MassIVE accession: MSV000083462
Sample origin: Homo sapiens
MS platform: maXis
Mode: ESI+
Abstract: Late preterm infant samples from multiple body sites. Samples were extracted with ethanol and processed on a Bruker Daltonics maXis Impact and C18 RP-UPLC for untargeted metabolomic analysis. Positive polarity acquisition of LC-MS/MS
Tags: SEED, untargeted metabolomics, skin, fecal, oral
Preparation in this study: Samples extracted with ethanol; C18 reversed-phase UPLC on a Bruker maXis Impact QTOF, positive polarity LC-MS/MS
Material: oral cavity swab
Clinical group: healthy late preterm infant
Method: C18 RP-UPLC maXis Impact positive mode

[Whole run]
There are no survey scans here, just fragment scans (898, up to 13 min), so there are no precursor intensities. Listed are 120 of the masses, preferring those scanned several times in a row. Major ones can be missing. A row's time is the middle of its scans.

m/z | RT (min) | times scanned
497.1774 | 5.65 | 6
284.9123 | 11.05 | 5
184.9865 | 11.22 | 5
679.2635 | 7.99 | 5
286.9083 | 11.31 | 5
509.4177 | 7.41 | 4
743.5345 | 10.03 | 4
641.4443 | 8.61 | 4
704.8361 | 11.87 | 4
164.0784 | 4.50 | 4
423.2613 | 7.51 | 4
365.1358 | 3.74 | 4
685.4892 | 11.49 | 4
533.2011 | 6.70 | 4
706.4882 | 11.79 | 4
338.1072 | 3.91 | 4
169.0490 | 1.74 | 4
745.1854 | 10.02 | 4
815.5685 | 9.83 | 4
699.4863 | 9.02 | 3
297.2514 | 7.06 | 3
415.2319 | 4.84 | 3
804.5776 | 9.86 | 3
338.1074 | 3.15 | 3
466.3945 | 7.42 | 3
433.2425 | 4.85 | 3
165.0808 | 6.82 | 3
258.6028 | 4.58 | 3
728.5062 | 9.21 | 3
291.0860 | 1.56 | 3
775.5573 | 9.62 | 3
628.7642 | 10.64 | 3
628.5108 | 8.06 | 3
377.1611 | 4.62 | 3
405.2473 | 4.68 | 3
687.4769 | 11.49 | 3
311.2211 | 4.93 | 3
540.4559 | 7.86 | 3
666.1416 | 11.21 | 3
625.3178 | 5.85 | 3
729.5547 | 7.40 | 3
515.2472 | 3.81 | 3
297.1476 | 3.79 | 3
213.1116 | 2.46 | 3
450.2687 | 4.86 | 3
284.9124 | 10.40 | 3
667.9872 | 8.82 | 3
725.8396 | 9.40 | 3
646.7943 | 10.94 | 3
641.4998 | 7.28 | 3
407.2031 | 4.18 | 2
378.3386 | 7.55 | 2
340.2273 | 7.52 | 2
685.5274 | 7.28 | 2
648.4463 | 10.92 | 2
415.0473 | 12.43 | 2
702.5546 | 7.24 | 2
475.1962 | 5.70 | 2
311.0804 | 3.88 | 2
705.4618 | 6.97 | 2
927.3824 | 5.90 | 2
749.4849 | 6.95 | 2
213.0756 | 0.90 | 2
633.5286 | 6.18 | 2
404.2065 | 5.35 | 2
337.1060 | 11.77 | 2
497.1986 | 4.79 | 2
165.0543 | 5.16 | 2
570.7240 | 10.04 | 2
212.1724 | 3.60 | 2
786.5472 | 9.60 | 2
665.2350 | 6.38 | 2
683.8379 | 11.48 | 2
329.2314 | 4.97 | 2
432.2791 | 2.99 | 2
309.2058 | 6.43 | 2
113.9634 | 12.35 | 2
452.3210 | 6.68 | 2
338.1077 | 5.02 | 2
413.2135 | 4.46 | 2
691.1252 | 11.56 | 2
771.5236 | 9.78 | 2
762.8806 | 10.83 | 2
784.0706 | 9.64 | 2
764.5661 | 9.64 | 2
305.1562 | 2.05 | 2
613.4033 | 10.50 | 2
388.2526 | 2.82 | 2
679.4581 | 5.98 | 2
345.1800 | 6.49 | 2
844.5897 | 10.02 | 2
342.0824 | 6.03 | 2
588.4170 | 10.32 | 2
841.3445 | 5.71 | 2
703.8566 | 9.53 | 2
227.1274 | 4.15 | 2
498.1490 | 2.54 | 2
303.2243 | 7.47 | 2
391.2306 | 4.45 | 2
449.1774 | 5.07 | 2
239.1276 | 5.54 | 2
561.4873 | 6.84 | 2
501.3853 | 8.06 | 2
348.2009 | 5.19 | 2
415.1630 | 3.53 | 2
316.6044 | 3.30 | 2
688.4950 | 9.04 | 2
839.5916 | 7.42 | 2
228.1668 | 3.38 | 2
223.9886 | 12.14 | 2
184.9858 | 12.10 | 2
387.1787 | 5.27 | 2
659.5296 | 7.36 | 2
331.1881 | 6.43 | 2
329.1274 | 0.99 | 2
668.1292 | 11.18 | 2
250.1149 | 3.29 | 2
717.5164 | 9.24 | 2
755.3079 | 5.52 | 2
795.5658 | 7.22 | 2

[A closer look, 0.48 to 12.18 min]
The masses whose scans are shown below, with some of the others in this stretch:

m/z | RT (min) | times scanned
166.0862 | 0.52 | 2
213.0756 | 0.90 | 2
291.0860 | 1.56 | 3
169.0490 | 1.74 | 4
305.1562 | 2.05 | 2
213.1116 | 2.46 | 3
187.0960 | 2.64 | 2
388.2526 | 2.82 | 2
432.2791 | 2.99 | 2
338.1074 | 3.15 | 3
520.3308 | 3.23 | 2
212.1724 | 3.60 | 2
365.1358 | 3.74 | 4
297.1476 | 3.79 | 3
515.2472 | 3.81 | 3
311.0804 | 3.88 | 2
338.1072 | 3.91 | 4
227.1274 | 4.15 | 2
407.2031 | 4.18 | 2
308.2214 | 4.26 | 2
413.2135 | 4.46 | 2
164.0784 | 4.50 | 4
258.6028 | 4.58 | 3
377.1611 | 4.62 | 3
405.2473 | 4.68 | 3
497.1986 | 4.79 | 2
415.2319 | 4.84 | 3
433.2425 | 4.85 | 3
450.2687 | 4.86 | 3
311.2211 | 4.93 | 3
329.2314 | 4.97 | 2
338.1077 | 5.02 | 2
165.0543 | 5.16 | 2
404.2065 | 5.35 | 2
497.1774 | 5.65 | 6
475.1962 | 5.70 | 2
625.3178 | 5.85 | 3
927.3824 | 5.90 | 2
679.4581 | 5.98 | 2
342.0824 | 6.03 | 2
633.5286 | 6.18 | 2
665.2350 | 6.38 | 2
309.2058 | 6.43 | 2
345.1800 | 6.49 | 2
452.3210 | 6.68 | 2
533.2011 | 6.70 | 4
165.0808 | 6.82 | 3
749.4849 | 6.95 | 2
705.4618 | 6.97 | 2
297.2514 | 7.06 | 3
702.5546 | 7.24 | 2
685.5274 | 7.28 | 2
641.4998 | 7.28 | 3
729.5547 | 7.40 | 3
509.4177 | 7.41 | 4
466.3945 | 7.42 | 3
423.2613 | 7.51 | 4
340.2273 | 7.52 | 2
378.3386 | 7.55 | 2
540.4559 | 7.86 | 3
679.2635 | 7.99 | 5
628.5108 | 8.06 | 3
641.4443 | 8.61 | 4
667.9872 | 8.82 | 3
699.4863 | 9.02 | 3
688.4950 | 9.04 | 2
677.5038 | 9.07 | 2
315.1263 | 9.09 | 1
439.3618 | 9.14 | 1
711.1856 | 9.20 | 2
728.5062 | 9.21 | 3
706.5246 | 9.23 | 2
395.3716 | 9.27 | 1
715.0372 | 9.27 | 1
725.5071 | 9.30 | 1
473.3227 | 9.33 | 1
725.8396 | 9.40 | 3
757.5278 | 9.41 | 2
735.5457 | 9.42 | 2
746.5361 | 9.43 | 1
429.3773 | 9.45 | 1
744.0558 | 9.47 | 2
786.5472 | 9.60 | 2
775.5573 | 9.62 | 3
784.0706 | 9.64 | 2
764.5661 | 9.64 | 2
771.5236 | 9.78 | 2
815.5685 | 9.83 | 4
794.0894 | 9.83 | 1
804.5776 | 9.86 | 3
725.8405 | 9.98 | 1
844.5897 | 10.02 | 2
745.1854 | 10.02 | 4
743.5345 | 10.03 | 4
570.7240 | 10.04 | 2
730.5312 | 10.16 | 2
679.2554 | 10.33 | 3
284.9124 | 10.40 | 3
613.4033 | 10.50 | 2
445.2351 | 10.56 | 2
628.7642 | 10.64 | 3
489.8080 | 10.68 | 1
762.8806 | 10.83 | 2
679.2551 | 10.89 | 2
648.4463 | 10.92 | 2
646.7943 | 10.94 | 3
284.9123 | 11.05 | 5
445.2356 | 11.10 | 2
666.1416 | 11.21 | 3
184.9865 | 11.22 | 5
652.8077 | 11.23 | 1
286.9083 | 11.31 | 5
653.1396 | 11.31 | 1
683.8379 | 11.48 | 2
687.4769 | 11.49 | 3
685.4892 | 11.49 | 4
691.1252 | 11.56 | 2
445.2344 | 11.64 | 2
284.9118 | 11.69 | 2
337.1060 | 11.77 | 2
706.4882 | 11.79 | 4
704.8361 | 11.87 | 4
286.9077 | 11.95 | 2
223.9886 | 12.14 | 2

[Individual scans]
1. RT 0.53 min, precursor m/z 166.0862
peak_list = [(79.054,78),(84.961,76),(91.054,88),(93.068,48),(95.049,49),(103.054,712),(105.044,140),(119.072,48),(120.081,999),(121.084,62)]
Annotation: [M+H]+ of Phenylalanine (C9H11NO2); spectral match. c1ccc(CC(N)C(=O)O)cc1.
Peak assignments:
  120.081 = C8H10N+ phenylalanine immonium
  103.054 = C8H7+ loss of CH5NO2
  93.068 = C7H9+ loss of C2H3NO2
  91.054 = C7H7+ benzyl/tropylium
  79.054 = C6H7+ loss of C3H5NO2

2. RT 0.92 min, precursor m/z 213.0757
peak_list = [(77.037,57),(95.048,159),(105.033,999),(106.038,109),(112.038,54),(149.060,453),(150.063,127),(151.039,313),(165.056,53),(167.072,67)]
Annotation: Likely formula C10H12O5 ([M+H]+, ion C10H13O5+). Confidence 0.92.
Peak assignments:
  151.039 = C8H7O3+ loss of C2H6O2
  149.060 = C9H9O2+ loss of CH2O2 + H2O
  105.033 = C7H5O+
  95.048 = C6H7O+
  77.037 = C6H5+

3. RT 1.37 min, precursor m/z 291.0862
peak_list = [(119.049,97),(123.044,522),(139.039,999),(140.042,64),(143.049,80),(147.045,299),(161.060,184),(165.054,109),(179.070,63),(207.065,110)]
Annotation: Putatively epicatechin (C15H14O6, [M+H]+): c1(O)cc(C2Oc3cc(O)cc(O)c3CC2O)ccc1O Alternative with the same formula: 3`,4,4`,5,7-Pentahydroxyflavan (Oc1cc(O)c2c(c1)OC(c1ccc(O)c(O)c1)CC2O). (Phenylpropanoids and polyketides > Flavonoids).
Peak assignments:
  207.065 = C11H11O4+ loss of C4H4O2
  179.070 = C10H11O3+
  165.054 = C9H9O3+
  161.060 = C10H9O2+
  147.045 = C9H7O2+
  143.049 = C10H7O+
  139.039 = C7H7O3+
  123.044 = C7H7O2+
  119.049 = C8H7O+

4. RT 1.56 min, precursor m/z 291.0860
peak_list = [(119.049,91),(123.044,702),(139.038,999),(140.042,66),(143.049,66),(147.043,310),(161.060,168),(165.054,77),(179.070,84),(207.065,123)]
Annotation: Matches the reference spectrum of epicatechin. Formula C15H14O6, ion [M+H]+, structure Oc1cc(O)c2c(c1)OC(c1ccc(O)c(O)c1)C(O)C2. The spectrum does not separate it from 3`,4,4`,5,7-Pentahydroxyflavan (Oc1cc(O)c2c(c1)OC(c1ccc(O)c(O)c1)CC2O). (Phenylpropanoids and polyketides / Flavonoids).
Peak assignments:
  207.065 = C11H11O4+ loss of C4H4O2
  179.070 = C10H11O3+
  165.054 = C9H9O3+
  161.060 = C10H9O2+
  147.043 = C9H7O2+
  143.049 = C10H7O+
  139.038 = C7H7O3+
  123.044 = C7H7O2+
  119.049 = C8H7O+

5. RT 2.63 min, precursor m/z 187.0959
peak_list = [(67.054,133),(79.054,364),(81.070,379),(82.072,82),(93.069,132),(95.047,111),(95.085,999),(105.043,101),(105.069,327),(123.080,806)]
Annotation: Likely formula C9H14O4 ([M+H]+, ion C9H15O4+). Confidence 0.99.
Peak assignments:
  123.080 = C8H11O+ loss of CH2O2 + H2O
  105.069 = C8H9+
  95.085 = C7H11+ loss of C2H4O4
  95.047 = C6H7O+ loss of C3H8O3
  93.069 = C7H9+ loss of C2H6O4
  81.070 = C6H9+
  79.054 = C6H7+
  67.054 = C5H7+

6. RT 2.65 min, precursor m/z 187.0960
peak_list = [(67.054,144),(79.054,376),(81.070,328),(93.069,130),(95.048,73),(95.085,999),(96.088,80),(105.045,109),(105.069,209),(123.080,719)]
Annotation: Likely formula C9H14O4 ([M+H]+, ion C9H15O4+). Confidence 0.96.
Peak assignments:
  123.080 = C8H11O+ loss of CH2O2 + H2O
  105.069 = C8H9+
  95.085 = C7H11+ loss of C2H4O4
  95.048 = C6H7O+ loss of C3H8O3
  93.069 = C7H9+ loss of C2H6O4
  81.070 = C6H9+
  79.054 = C6H7+
  67.054 = C5H7+

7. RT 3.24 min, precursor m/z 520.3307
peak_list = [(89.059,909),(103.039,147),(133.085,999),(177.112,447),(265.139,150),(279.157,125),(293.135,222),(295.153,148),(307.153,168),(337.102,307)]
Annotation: [M+NH4]+ of C22H46O12: undecaethylene glycol, OCCOCCOCCOCCOCCOCCOCCOCCOCCOCCOCCO. Confidence 0.90.
Peak assignments:
  279.157 = C16H23O4+
  177.112 = C8H17O4+
  133.085 = C6H13O3+
  103.039 = C4H7O3+
  89.059 = C4H9O2+
Candidates for C22H46O12 [M+NH4]+, with the chance of each:
  90% undecaethylene glycol, OCCOCCOCCOCCOCCOCCOCCOCCOCCOCCOCCO
  10% other

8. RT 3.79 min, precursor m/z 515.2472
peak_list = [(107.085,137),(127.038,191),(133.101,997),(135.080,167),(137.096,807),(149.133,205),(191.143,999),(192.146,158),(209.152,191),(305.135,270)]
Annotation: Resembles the [M+H]+ spectrum of a known compound (CC1=C(C=CC(C)OC2OC(CO)C(O)C(O)C2OC2OCC(O)(CO)C2O)C(C)(C)CC(=O)C1, m/z 503.2487); the precursor differs by +C. Ion C25H39O11+, neutral C25H38O11. The scaffold is a hypothesis.
Peak assignments:
  209.152 = C13H21O2+
  191.143 = C13H19O+
  149.133 = C11H17+
  137.096 = C9H13O+
  135.080 = C9H11O+
  133.101 = C10H13+
  107.085 = C8H11+

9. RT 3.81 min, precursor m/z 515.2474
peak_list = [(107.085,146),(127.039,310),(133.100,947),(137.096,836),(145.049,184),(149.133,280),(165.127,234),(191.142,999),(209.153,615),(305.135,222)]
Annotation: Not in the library, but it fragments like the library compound (CC1=C(C=CC(C)OC2OC(CO)C(O)C(O)C2OC2OCC(O)(CO)C2O)C(C)(C)CC(=O)C1) offset by +12.0000 = +C. Formula C25H38O11, [M+H]+. The scaffold is a hypothesis.
Peak assignments:
  209.153 = C13H21O2+
  191.142 = C13H19O+
  149.133 = C11H17+
  145.049 = C6H9O4+
  137.096 = C9H13O+
  133.100 = C10H13+
  107.085 = C8H11+

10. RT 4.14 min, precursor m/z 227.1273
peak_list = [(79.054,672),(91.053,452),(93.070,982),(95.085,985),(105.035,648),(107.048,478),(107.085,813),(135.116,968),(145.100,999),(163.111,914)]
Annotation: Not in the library, but it fragments like Dihydroactinidiolide (CC1(C)CCCC2(C)OC(=O)C=C12) offset by +46.0055 = +CH2O2. So [M+H]+ of C12H18O4. Treat the relationship as a lead only.
Peak assignments:
  163.111 = C11H15O+ loss of CH2O2 + H2O
  145.100 = C11H13+
  135.116 = C10H15+ loss of C2H4O4
  107.085 = C8H11+
  107.048 = C7H7O+
  95.085 = C7H11+
  93.070 = C7H9+
  91.053 = C7H7+
  79.054 = C6H7+

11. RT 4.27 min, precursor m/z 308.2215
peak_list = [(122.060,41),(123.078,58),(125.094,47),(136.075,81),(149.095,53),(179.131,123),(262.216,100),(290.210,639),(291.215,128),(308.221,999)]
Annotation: Likely formula C18H29NO3 ([M+H]+, ion C18H30NO3+). Confidence 0.94.
Peak assignments:
  308.221 = precursor
  290.210 = C18H28NO2+ loss of H2O
  262.216 = C17H28NO+ loss of CH2O2
  149.095 = C10H13O+
  136.075 = C8H10NO+
  122.060 = C7H8NO+

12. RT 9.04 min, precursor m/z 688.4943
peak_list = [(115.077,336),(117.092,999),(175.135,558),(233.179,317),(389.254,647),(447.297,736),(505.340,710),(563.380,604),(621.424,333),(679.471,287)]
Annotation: By mass alone: 117.092 C6H13O2+. Formula: undetermined. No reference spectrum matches.

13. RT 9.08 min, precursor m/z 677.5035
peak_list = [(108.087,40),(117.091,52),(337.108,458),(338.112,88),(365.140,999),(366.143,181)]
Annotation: Tentative composition C37H70N2NaO7+. A better scan would help confirm this.

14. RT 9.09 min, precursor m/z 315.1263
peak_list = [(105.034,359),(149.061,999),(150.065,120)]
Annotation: Tentative composition C18H19O5+. Much of the strong signal is not assigned to this ion.

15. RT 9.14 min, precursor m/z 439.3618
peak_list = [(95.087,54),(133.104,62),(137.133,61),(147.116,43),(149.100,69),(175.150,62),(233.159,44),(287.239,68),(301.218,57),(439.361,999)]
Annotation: Composition C30H47O2+; not identified further. A better scan would help confirm this.

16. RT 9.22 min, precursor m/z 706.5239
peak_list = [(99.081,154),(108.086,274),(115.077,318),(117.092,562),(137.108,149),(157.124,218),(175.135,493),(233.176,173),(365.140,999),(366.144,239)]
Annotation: By mass alone: 137.108 C8H13N2+, 115.077 C6H11O2+. Formula: undetermined. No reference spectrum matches.

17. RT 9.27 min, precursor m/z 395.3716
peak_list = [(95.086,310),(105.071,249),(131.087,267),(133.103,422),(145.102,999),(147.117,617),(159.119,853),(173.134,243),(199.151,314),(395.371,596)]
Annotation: By mass alone: 95.086 C7H11+. Formula: undetermined. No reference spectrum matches.

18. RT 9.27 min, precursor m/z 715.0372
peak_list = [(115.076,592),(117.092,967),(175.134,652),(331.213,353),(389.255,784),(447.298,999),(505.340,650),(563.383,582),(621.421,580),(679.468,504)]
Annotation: Formula: undetermined. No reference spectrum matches.

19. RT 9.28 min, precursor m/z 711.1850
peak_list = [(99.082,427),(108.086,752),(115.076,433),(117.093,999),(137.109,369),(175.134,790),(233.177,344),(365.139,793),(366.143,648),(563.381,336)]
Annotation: By mass alone: 137.109 C8H13N2+. Formula: undetermined. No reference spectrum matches.

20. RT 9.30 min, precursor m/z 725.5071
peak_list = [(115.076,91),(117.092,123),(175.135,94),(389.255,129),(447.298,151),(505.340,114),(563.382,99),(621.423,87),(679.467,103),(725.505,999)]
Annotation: Neutral losses: C2H6O to 679.467. By mass alone: 117.092 C6H13O2+. Formula: undetermined. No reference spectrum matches.

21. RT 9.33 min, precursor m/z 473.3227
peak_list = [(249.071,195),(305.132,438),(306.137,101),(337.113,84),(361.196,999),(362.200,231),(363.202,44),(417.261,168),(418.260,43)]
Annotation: Likely formula C29H45O3P ([M+H]+, ion C29H46O3P+). Much of the strong signal is not assigned to this ion.

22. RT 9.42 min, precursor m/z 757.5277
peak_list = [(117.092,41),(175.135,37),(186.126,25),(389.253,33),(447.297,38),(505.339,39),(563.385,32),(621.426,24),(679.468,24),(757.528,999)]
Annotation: Tentative composition C42H75N2NaO6P+. This ion alone may not settle the call. Confidence 0.87.
Peak assignments:
  757.528 = precursor
  117.092 = C6H13O2+

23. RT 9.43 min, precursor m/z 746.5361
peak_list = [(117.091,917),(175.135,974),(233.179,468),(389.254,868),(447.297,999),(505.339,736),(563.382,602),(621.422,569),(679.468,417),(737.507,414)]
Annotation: Formula: undetermined. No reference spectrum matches.

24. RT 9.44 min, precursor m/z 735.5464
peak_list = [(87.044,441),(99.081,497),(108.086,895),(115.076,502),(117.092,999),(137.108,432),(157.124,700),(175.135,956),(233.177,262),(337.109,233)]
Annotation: Tentative composition C42H76N2O6P+. A better scan would help confirm this. Confidence 0.85.
Peak assignments:
  157.124 = C9H17O2+
  117.092 = C6H13O2+
  115.076 = C6H11O2+
  99.081 = C6H11O+
  87.044 = C4H7O2+

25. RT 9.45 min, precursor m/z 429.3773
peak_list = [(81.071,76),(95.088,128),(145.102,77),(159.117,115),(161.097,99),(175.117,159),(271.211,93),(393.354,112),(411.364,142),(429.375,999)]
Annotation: Likely formula C29H48O2 ([M+H]+, ion C29H49O2+). Confidence 0.77. Class: Steroids and steroid derivatives. A better scan would help confirm this.
Peak assignments:
  429.375 = precursor
  411.364 = C29H47O+ loss of H2O
  393.354 = C29H45+ loss of 2 H2O
  161.097 = C11H13O+
  159.117 = C12H15+
  145.102 = C11H13+
  81.071 = C6H9+
Candidates for C29H48O2 [M+H]+, with the chance of each:
  40% CCC(CCC(C)C1CCC2C3C(=O)C=C4CC(O)CCC4(C)C3CCC12C)C(C)C
  7% CCC(CCC(C)C1CCC2C3C(C=O)=C4CC(O)CCC4(C)C3CCC12C)C(C)C
  4% CCC(CCC(C)C1CCC2C3C(=O)C(=O)C4CCCCC4(C)C3CCC12C)C(C)C
  3% 1alpha-Hydroxyvitamin D5, C=C1C(=CC=C2CCCC3(C)C2CCC3C(C)CCC(CC)C(C)C)CC(O)CC1O
  46% other

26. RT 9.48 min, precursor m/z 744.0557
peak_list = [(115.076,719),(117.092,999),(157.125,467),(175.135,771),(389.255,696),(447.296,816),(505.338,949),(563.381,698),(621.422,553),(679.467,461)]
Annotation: Formula: undetermined. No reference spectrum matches.

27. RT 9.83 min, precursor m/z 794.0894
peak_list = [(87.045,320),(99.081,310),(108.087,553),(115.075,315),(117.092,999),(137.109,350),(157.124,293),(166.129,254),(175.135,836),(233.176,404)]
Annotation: By mass alone: 157.124 C9H17O2+, 137.109 C8H13N2+, 87.045 C4H7O2+. Formula: undetermined. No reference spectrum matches.

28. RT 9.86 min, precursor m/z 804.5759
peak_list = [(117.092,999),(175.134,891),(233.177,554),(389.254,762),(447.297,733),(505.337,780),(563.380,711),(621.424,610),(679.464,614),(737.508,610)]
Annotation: Formula: undetermined. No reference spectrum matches.

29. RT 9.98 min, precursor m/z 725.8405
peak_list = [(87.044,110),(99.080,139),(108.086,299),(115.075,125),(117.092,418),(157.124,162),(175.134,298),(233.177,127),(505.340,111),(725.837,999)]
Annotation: By mass alone: 157.124 C9H17O2+, 87.044 C4H7O2+. Formula: undetermined. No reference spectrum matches.

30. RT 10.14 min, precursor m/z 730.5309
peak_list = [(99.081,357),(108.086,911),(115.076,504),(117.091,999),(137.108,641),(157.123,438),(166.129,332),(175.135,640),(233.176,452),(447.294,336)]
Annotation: By mass alone: 137.108 C8H13N2+. Formula: undetermined. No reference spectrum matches.

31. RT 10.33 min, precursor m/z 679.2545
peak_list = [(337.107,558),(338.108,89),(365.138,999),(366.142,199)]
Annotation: Ranked ion formulas (unconfirmed): C40H39O10+ 0.15. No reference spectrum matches.

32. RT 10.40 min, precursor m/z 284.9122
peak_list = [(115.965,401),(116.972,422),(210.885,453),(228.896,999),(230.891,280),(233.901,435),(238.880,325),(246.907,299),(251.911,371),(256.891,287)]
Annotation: Likely inorganic or metal-containing ion. Confidence 0.80.

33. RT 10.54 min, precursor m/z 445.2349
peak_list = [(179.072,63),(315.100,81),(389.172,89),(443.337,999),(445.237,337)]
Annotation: Composition C20H39NaO7P+; not identified further. This ion alone may not settle the call. Much of the strong signal is not assigned to this ion.

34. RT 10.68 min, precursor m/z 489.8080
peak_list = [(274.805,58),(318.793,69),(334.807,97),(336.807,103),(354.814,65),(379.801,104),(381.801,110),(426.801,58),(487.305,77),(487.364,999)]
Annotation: Likely inorganic or metal-containing ion. Confidence 0.80.

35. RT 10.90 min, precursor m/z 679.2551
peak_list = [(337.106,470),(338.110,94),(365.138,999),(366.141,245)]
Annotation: Ranked ion formulas (unconfirmed): C40H39O10+ 0.17. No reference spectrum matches.

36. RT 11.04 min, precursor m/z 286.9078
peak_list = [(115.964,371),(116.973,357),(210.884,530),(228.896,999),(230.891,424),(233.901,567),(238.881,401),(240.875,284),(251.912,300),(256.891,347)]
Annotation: Likely inorganic or metal-containing ion. Confidence 0.80.

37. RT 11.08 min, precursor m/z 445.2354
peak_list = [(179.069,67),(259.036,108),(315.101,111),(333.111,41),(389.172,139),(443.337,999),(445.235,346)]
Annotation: Tentative composition C20H39NaO7P+. A better scan would help confirm this. Much of the strong signal is not assigned to this ion.

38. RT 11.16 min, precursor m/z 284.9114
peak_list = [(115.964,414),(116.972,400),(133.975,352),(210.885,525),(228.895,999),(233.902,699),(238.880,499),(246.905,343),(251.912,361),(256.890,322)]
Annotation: Likely inorganic or metal-containing ion. Confidence 0.80.

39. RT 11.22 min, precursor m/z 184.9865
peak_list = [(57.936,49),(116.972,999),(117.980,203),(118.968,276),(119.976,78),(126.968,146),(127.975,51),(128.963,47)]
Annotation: Likely inorganic or metal-containing ion. Confidence 0.80.

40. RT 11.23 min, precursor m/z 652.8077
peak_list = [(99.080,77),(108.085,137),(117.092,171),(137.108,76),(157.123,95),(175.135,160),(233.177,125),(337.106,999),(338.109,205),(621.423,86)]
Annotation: By mass alone: 137.108 C8H13N2+. Formula: undetermined. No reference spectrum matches.

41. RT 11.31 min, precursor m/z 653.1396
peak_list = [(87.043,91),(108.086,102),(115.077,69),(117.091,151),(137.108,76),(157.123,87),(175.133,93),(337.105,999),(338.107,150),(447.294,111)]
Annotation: By mass alone: 137.108 C8H13N2+, 87.043 C4H7O2+. Formula: undetermined. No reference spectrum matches.

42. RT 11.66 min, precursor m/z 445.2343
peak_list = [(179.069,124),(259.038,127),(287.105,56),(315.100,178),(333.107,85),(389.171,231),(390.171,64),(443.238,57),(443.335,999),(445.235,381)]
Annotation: Tentative composition C20H39NaO7P+. This ion alone may not settle the call. Much of the strong signal is not assigned to this ion.

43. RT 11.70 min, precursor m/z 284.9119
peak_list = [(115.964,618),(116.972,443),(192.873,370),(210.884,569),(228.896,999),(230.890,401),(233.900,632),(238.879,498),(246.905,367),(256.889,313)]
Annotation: Likely inorganic or metal-containing ion. Confidence 0.80.

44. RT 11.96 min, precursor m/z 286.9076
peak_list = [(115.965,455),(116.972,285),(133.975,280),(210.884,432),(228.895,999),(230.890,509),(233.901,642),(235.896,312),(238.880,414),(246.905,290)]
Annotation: Likely inorganic or metal-containing ion. Confidence 0.80.

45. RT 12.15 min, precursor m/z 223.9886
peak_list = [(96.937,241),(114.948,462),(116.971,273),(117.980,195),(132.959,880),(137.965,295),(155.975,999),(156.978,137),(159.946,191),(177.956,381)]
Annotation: Likely inorganic or metal-containing ion. Confidence 0.80.

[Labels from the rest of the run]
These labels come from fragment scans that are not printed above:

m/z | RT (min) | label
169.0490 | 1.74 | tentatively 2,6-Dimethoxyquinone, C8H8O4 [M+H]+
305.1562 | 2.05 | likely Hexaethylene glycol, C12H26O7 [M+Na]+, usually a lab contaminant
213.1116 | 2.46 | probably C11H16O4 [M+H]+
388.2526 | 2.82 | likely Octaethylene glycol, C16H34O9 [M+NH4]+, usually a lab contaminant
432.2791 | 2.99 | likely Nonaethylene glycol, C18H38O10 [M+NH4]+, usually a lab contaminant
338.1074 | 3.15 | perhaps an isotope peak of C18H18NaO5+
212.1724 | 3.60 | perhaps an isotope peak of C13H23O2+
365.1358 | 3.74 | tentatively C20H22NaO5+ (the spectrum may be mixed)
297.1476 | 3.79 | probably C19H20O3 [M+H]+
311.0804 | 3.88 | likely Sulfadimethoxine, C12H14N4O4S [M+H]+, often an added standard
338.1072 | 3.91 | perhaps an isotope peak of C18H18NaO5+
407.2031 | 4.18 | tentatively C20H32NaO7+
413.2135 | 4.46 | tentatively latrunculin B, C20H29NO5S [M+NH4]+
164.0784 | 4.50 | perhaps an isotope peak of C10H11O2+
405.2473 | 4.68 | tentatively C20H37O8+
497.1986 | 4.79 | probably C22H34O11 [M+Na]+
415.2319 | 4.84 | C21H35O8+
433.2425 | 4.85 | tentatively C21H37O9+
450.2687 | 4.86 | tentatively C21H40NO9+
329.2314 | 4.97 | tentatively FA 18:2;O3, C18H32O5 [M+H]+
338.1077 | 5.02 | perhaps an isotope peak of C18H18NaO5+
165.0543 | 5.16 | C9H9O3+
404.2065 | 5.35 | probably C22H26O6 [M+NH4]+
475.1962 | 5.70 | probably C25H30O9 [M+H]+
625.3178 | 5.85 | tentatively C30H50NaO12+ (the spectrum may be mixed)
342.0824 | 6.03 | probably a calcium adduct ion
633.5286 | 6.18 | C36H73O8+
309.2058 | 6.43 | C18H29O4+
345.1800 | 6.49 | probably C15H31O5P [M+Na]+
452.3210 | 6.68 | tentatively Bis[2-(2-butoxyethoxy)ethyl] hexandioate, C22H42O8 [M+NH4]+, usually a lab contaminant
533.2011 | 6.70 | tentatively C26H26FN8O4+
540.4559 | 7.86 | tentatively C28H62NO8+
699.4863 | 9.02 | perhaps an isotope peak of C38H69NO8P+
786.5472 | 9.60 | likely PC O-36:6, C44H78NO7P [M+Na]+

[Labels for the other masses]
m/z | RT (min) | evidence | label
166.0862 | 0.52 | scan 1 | putatively Phenylalanine, C9H11NO2 [M+H]+
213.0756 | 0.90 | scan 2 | probably C10H12O5 [M+H]+
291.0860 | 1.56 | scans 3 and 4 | putatively epicatechin or an isomer, C15H14O6 [M+H]+
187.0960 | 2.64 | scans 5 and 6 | probably C9H14O4 [M+H]+
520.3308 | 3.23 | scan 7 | undecaethylene glycol, C22H46O12 [M+NH4]+, usually a lab contaminant
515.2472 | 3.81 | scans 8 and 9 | probably C25H38O11 [M+H]+
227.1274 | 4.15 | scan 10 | probably C12H18O4 [M+H]+
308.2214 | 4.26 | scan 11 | probably C18H29NO3 [M+H]+
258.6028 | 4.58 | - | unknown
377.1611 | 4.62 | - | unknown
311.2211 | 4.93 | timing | probably [M+H-H2O]+ of the molecule that gives 329.2314 (tentatively FA 18:2;O3)
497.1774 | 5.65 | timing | probably [M+Na]+ of the molecule that gives 475.1962 (C25H30O9)
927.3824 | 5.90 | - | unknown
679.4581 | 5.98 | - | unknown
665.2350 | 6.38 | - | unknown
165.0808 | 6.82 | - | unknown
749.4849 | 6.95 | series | likely a PEG-type polymer or detergent, one of a series with steps of C2H4O
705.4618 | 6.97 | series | likely a PEG-type polymer or detergent, one of a series with steps of C2H4O
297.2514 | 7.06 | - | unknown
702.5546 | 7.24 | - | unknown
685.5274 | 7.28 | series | likely a PEG-type polymer or detergent, one of a series with steps of C2H4O
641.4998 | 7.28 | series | likely a PEG-type polymer or detergent, one of a series with steps of C2H4O
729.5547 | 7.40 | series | likely a PEG-type polymer or detergent, one of a series with steps of C2H4O
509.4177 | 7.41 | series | likely a PEG-type polymer or detergent, one of a series with steps of C2H4O
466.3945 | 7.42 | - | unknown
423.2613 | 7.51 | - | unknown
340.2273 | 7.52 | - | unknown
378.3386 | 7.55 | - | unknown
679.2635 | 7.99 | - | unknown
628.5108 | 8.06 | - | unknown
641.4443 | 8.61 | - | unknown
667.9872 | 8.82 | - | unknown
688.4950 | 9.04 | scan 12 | unknown
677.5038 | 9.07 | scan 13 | tentatively C37H70N2NaO7+
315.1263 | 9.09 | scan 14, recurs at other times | tentatively C18H19O5+ (the spectrum may be mixed) (perhaps background, or a peak's tail)
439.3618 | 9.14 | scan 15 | probably C30H47O2+
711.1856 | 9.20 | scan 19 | unknown
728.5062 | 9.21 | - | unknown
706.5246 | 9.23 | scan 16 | unknown
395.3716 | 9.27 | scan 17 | unknown
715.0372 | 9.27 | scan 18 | unknown
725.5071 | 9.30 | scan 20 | unknown
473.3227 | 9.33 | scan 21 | probably C29H45O3P [M+H]+ (the spectrum may be mixed)
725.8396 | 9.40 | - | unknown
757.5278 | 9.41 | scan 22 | tentatively C42H75N2NaO6P+
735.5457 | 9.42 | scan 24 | tentatively C42H76N2O6P+
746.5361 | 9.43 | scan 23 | unknown
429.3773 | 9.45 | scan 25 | probably C29H48O2 [M+H]+
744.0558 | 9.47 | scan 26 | unknown
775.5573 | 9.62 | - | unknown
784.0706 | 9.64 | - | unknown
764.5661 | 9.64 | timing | probably [M+H]+ of the molecule that gives 786.5472 (likely PC O-36:6)
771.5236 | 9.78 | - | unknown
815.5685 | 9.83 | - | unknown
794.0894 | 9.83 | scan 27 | unknown
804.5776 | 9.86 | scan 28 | unknown
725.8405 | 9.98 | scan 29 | unknown
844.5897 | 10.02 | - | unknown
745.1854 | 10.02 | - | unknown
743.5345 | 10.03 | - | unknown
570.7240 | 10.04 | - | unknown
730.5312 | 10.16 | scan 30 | unknown
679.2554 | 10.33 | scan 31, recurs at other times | unknown (perhaps background, or a peak's tail)
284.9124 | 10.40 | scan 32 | probably an inorganic or metal-containing ion
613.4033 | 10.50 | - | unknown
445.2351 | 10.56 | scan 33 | probably C20H39NaO7P+ (the spectrum may be mixed)
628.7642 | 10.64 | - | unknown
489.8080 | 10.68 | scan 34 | probably an inorganic or metal-containing ion
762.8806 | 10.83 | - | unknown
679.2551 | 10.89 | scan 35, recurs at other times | unknown (perhaps background, or a peak's tail)
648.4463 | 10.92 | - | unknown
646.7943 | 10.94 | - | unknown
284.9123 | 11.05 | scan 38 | probably an inorganic or metal-containing ion
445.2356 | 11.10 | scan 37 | tentatively C20H39NaO7P+ (the spectrum may be mixed)
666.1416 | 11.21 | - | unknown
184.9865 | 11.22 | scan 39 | probably an inorganic or metal-containing ion
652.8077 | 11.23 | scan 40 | unknown
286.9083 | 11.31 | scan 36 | probably an inorganic or metal-containing ion
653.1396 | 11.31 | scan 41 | unknown
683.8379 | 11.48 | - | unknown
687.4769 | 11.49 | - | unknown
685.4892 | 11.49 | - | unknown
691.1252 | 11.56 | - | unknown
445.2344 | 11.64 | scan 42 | tentatively C20H39NaO7P+ (the spectrum may be mixed)
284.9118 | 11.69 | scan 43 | probably an inorganic or metal-containing ion
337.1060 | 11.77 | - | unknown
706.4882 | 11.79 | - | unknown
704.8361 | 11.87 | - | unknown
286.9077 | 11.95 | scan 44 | probably an inorganic or metal-containing ion
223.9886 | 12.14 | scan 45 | probably an inorganic or metal-containing ion

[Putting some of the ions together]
- At 4.97 min, 2 masses probably come from one molecule, tentatively FA 18:2;O3 (C18H32O5): 329.2314 [M+H]+ and 311.2211 [M+H-H2O]+.
- At 5.70 min, 2 masses probably come from one molecule, C25H30O9: 475.1962 [M+H]+ and 497.1774 [M+Na]+.
- At 9.60 min, 2 masses probably come from one molecule, likely PC O-36:6 (C44H78NO7P): 786.5472 [M+Na]+ and 764.5661 [M+H]+.